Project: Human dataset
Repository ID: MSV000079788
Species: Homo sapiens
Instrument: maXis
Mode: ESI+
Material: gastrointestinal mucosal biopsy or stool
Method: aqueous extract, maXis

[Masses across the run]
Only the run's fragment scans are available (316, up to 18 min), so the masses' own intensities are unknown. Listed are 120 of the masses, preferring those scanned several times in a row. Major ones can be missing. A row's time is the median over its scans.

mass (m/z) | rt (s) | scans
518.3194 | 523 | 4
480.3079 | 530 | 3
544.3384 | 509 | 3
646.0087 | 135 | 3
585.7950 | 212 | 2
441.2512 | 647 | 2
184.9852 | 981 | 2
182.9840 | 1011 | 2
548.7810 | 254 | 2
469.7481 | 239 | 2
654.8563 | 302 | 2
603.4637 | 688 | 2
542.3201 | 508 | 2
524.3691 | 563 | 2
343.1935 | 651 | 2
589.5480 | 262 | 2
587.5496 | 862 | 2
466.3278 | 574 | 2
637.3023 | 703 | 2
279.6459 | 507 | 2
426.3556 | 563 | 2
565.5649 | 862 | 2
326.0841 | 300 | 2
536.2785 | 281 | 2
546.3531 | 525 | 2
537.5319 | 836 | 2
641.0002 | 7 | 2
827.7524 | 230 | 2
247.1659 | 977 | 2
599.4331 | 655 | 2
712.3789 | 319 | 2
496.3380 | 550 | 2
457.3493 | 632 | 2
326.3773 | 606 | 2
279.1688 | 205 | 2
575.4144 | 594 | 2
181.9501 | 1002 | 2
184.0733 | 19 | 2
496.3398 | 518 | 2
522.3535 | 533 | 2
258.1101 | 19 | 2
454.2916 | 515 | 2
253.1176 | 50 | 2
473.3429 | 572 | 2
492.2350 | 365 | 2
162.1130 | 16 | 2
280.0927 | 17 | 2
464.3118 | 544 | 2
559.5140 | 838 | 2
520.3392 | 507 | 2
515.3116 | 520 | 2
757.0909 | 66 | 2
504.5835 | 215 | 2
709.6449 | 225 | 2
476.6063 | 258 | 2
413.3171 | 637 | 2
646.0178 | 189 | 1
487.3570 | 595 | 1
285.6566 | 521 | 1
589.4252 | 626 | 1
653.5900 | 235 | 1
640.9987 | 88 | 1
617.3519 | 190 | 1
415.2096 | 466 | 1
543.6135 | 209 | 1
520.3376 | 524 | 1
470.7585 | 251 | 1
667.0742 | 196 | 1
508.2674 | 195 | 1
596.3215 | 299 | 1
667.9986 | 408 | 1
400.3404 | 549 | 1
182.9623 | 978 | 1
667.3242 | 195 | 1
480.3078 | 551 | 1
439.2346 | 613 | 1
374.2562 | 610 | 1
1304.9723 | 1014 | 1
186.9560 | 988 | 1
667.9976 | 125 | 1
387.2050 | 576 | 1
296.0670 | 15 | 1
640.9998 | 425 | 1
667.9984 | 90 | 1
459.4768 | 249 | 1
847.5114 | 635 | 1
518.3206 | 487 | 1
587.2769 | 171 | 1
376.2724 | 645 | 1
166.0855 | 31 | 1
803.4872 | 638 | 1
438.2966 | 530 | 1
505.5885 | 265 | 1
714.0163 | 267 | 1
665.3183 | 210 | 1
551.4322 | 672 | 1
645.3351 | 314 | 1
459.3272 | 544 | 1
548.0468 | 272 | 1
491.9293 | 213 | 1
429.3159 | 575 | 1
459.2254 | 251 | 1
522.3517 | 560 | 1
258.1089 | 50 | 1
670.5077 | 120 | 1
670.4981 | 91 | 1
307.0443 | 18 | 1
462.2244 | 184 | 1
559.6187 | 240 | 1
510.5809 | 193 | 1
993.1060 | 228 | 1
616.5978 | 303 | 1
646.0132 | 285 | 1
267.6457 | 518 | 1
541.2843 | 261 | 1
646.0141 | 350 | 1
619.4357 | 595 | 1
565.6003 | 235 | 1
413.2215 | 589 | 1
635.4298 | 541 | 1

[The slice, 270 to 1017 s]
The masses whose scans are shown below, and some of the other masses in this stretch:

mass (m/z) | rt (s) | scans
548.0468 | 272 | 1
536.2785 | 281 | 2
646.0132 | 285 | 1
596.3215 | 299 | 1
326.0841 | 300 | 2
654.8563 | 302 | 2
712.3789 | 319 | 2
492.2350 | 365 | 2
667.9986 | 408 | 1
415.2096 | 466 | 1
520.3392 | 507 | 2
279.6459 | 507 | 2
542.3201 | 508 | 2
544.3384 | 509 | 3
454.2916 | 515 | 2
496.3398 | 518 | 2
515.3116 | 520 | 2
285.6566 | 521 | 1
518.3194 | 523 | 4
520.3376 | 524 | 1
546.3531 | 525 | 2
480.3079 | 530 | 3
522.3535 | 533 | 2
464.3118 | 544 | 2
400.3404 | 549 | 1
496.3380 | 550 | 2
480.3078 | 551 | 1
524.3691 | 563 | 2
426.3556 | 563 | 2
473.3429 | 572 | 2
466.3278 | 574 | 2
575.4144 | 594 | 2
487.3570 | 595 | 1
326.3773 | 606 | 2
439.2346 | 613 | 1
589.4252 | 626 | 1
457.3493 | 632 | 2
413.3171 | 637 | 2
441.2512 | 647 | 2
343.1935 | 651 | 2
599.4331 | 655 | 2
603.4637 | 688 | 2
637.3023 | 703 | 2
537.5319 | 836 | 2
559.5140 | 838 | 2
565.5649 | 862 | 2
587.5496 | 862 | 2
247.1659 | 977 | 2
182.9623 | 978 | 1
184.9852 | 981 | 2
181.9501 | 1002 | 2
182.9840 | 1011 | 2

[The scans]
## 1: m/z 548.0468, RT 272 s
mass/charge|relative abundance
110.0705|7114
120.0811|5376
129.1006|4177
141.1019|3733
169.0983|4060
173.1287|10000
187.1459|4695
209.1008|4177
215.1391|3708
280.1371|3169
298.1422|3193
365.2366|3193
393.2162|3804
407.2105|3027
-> By mass alone: 120.0811 C8H10N+. Often a marker: 120.0811 (phenylalanine immonium); isomers are possible. Formula: undetermined. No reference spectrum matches.

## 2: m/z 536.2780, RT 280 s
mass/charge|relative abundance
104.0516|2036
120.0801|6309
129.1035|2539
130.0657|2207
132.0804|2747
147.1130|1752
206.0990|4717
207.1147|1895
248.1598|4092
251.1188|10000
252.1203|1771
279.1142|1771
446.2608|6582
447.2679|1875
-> By mass alone: 132.0804 C9H10N+, 130.0657 C9H8N+. Often a marker: 130.0657 (indole methylene); isomers are possible. Formula: undetermined. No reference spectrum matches.

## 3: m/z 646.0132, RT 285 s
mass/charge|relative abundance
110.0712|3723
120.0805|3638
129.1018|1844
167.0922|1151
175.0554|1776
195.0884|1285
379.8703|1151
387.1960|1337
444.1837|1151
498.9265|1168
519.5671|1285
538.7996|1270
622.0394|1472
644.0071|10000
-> By mass alone: 120.0805 C8H10N+. Often a marker: 120.0805 (phenylalanine immonium); isomers are possible. Formula: undetermined. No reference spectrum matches.

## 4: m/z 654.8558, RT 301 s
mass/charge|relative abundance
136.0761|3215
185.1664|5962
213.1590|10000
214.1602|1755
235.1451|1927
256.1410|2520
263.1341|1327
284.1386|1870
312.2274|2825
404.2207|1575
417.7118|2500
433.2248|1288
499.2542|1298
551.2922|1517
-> By mass alone: 136.0761 C8H10NO+. Often a marker: 136.0761 (tyrosine immonium); isomers are possible. Formula: undetermined. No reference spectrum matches.

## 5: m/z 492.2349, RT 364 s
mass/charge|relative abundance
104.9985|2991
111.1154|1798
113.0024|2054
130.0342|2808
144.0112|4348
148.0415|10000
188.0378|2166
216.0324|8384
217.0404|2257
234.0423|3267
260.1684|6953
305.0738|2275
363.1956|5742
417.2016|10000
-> Ion C21H38N3O8S+, likely [M+H]+ of C21H37N3O8S; structure open. A better scan would help confirm this.
Candidates for C21H37N3O8S [M+H]+, with the chance of each: CCCCCCCCOC(=O)CCSCC(NC(=O)CCC(N)C(=O)O)C(=O)NCC(=O)O (in silico) (0.09) | CCCCC(CC)COC(=O)CCSCC(NC(=O)CCC(N)C(=O)O)C(=O)NCC(=O)O (in silico) (0.05) | not listed (0.86)
Fragment ions: 417.2016 C19H33N2O6S+ (C2H5NO2 lost) | 363.1956 C16H31N2O5S+ (C5H7NO3 lost) | 260.1684 C13H26NO2S+ | 234.0423 C8H12NO5S+ | 216.0324 C8H10NO4S+ | 188.0378 C7H10NO3S+ | 148.0415 C5H10NO2S+ | 144.0112 C5H6NO2S+ | 111.1154 C8H15+

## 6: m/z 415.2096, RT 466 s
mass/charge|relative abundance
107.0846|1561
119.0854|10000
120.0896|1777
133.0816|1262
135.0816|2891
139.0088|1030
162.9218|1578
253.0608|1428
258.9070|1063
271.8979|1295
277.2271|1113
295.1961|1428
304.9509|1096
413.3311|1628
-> Tentative composition C24H31O6+. Much of the strong signal is not assigned to this ion.

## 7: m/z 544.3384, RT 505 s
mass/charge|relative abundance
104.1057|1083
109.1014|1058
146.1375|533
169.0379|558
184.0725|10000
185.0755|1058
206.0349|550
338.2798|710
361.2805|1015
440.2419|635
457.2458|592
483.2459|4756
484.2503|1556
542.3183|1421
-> Ion C28H51NO7P+, likely [M+H]+ of C28H50NO7P; structure open.
Fragment ions: 338.2798 C17H41NO3P+ | 184.0725 C5H15NO4P+ | 109.1014 C8H13+ | 104.1057 C5H14NO+

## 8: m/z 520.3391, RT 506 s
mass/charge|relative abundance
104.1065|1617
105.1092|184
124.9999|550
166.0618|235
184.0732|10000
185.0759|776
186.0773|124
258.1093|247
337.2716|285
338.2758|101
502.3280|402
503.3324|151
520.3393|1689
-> LPC 18:2, C26H50NO7P, [M+H]+; lysophosphatidylcholine by its class-specific fragments.
Fragment ions: 520.3393 C26H51NO7P+ (precursor) | 502.3280 C26H49NO6P+ (H2O lost) | 184.0732 C5H15NO4P+ | 124.9999 C2H6O4P+ | 104.1065 C5H14NO+

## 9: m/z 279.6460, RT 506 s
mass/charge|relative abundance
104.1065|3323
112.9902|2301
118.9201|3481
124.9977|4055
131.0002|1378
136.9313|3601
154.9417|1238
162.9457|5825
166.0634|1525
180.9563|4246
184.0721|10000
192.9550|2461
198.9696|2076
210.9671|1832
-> Formula: undetermined. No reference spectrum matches.

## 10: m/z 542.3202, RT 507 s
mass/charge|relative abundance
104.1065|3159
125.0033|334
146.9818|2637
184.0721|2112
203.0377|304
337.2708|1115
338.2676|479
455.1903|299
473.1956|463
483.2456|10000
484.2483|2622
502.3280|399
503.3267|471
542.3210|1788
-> Appears at about the same time as scan 8, and together they fit one molecule, C26H50NO7P, as [M+H]+ there and [M+Na]+ here. So this ion is probably C26H50NNaO7P+.
Fragment ions: 542.3210 C26H50NNaO7P+ (precursor) | 483.2456 C23H41NaO7P+ (C3H9N lost) | 146.9818 C2H5NaO4P+ | 104.1065 C5H14NO+

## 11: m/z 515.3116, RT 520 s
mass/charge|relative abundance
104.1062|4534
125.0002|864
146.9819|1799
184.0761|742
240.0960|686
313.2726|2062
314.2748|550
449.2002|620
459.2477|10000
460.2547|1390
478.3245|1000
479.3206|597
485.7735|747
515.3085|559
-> Mass differences fit C4H8 to 459.2477. By mass alone: 104.1062 C5H14NO+. Often a marker: 104.1062 (choline); isomers are possible. Formula: undetermined. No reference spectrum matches.

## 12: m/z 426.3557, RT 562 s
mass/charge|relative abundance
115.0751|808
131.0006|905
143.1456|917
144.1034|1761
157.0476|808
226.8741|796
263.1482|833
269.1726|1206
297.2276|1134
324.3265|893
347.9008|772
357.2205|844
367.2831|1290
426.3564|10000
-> The ion is C25H48NO4+. A better scan would help confirm this.

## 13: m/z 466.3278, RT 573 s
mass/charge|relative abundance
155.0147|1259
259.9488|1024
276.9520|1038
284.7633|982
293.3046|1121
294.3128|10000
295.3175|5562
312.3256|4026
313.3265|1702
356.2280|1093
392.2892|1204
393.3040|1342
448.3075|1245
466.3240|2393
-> Tentatively the lipid LPE O-18:1 (C23H48NO6P, [M+H]+).
Fragment ions: 466.3240 C23H49NO6P+ (precursor) | 392.2892 C20H43NO4P+ (C3H6O2 lost) | 312.3256 C20H42NO+ (C3H7O5P lost) | 294.3128 C20H40N+ (C3H9O6P lost)

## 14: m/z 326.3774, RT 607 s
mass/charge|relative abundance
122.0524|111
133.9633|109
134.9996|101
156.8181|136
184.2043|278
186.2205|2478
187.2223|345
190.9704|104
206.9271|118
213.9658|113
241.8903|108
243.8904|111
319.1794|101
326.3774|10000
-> Tentatively Didecyl-dimethylammonium, CCCCCCCCCC[N+](C)(C)CCCCCCCCCC or a related isomer (C22H48N, [M]+). Class: Organonitrogen compounds.
Fragment ions: 326.3774 C22H48N+ (precursor) | 186.2205 C12H28N+ (C10H20 lost) | 184.2043 C12H26N+ (C10H22 lost)

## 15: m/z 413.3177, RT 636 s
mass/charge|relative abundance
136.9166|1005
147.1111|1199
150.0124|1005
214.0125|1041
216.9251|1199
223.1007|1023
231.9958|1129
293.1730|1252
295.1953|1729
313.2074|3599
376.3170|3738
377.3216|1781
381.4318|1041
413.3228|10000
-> By mass alone: 147.1111 C6H15N2O2+. Formula: undetermined. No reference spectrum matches.

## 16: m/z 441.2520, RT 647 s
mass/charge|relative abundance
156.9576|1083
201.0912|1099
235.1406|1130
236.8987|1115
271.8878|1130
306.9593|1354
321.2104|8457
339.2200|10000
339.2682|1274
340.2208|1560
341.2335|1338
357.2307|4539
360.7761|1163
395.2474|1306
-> Mass differences fit CH2O2 to 395.2474. Tentative formulas, best first: C21H37N4O4S+ 0.18. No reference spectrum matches.

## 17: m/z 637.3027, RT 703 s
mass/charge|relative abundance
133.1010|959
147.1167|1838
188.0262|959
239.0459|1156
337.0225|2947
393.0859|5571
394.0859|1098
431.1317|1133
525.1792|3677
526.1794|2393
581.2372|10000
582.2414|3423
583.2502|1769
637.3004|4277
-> Tentative composition C33H51O8P2+.
Candidates for C33H50O8P2 [M+H]+, with the chance of each: CC(C)(C)c1ccc(OP2(=O)OCC3(CO2)COP(=O)(Oc2ccc(C(C)(C)C)cc2C(C)(C)C)OC3)c(C(C)(C)C)c1 (0.47) | not listed (0.53)
Fragment ions: 637.3004 C33H51O8P2+ (precursor) | 581.2372 C29H43O8P2+ (C4H8 lost) | 525.1792 C25H35O8P2+ (C8H16 lost) | 393.0859 C15H23O8P2+ | 239.0459 C11H12O4P+ | 147.1167 C11H15+ | 133.1010 C10H13+

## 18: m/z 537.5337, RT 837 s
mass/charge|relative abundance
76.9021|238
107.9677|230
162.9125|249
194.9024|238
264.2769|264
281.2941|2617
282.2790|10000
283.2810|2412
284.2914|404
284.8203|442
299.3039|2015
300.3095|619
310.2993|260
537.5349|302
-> The ion is C34H69N2O2+. A better scan would help confirm this.
Candidates for C34H68N2O2 [M+H]+, with the chance of each: N-(1-amino-3-hydroxyoctadec-4-en-2-yl)hexadecanamide, CCCCCCCCCCCCCC=CC(O)C(CN)NC(=O)CCCCCCCCCCCCCCC (0.06) | N-[2-(hexadecanoylamino)ethyl]hexadecanamide, CCCCCCCCCCCCCCCC(=O)NCCNC(=O)CCCCCCCCCCCCCCC (0.05) | not listed (0.89)
Fragment ions: 537.5349 C34H69N2O2+ (precursor) | 299.3039 C18H39N2O+ | 282.2790 C18H36NO+ | 281.2941 C18H37N2+

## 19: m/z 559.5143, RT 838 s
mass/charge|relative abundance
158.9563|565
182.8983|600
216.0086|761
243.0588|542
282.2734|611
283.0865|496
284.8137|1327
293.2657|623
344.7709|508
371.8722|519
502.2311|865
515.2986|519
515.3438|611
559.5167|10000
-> The ion is C34H68N2NaO2+. Another ion of the same compound would help confirm this.

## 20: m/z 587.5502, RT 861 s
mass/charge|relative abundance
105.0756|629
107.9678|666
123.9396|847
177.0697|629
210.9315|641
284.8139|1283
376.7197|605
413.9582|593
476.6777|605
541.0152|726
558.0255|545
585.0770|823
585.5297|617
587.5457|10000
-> Tentative composition C36H72N2NaO2+. Another ion of the same compound would help confirm this.

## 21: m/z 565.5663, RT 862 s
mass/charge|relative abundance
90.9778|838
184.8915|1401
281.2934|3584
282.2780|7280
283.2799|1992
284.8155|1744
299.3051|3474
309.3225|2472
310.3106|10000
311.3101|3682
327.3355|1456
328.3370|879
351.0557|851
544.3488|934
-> Tentative composition C36H73N2O2+.
Candidates for C36H72N2O2 [M+H]+, with the chance of each: N-[2-(hexadecanoylamino)ethyl]octadecanamide, CCCCCCCCCCCCCCCCCC(=O)NCCNC(=O)CCCCCCCCCCCCCCC (0.40) | N-[4-(hexadecanoylamino)butyl]hexadecanamide, CCCCCCCCCCCCCCCC(=O)NCCCCNC(=O)CCCCCCCCCCCCCCC (0.05) | not listed (0.55)
Fragment ions: 327.3355 C20H43N2O+ | 310.3106 C20H40NO+ | 299.3051 C18H39N2O+ | 282.2780 C18H36NO+ | 281.2934 C18H37N2+

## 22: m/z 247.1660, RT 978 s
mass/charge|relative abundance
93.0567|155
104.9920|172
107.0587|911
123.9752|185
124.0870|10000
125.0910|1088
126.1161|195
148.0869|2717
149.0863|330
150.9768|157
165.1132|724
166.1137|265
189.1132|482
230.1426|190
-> Tentative composition C12H19N6+.
Fragment ions: 189.1132 C10H13N4+ (C2H6N2 lost) | 165.1132 C8H13N4+ (C4H6N2 lost) | 148.0869 C8H10N3+ (C4H9N3 lost) | 124.0870 C6H10N3+ (C6H9N3 lost)

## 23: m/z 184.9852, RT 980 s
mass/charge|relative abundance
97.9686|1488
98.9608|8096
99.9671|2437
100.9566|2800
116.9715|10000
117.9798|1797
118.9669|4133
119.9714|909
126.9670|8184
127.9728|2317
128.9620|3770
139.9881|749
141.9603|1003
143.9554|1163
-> Reads as inorganic or metal-containing ion.

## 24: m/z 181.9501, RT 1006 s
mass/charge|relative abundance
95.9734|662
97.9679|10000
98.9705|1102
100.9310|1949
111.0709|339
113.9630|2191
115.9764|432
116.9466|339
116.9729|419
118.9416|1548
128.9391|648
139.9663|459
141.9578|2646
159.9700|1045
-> Reads as inorganic or metal-containing ion.

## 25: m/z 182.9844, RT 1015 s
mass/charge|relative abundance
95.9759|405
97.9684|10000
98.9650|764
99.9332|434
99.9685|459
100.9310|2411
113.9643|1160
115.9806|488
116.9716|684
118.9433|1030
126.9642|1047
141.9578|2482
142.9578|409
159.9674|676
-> Reads as inorganic or metal-containing ion.

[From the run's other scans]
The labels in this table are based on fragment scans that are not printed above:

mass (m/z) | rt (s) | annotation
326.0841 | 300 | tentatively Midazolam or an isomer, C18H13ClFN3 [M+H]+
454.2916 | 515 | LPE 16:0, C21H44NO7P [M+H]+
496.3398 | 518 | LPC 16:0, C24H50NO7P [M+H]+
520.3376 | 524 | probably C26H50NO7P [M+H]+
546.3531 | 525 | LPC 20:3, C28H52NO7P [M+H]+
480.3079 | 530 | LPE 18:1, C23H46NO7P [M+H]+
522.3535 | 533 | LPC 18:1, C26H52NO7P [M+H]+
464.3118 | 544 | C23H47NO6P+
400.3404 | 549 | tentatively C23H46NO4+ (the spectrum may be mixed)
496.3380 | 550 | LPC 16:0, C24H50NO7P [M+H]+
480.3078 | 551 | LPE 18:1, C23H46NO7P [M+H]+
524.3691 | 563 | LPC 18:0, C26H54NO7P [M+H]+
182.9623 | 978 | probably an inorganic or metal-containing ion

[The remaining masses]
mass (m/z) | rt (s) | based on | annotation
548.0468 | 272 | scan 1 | unlabelled
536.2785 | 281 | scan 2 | unlabelled
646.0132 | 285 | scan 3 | unlabelled
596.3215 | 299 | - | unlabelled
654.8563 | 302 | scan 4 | unlabelled
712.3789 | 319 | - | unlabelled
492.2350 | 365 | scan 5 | probably C21H37N3O8S [M+H]+
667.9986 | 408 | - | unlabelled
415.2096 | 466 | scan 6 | tentatively C24H31O6+ (the spectrum may be mixed)
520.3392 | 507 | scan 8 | LPC 18:2, C26H50NO7P [M+H]+
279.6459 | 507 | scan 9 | unlabelled
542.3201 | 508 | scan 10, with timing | probably [M+Na]+ of the molecule that gives 520.3392 (LPC 18:2)
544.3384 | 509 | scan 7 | probably C28H50NO7P [M+H]+
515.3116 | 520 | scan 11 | unlabelled
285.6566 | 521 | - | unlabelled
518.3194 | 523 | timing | probably [M+Na]+ of the molecule that gives 496.3398 (LPC 16:0)
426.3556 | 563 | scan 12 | probably C25H48NO4+
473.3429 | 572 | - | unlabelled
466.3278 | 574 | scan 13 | tentatively LPE O-18:1, C23H48NO6P [M+H]+
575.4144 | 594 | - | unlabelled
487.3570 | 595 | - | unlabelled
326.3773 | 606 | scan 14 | tentatively Didecyl-dimethylammonium or an isomer, C22H48N [M]+, usually a lab contaminant
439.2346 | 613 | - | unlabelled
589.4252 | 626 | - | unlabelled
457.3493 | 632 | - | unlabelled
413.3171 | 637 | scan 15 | unlabelled
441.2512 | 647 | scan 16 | unlabelled
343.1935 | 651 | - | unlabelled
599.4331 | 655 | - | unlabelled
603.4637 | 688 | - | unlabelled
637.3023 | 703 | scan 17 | tentatively C33H51O8P2+
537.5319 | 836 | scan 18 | probably C34H69N2O2+
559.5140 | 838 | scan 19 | probably C34H68N2NaO2+
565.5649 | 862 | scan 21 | tentatively C36H73N2O2+
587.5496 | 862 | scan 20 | tentatively C36H72N2NaO2+
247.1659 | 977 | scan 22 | tentatively C12H19N6+
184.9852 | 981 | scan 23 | probably an inorganic or metal-containing ion
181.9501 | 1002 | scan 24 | probably an inorganic or metal-containing ion
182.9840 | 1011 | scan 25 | probably an inorganic or metal-containing ion

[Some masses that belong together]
- At 507 s, 2 masses probably come from one molecule, LPC 18:2 (C26H50NO7P): 520.3392 [M+H]+ and 542.3201 [M+Na]+.
- At 518 s, 2 masses probably come from one molecule, LPC 16:0 (C24H50NO7P): 496.3398 [M+H]+ and 518.3194 [M+Na]+.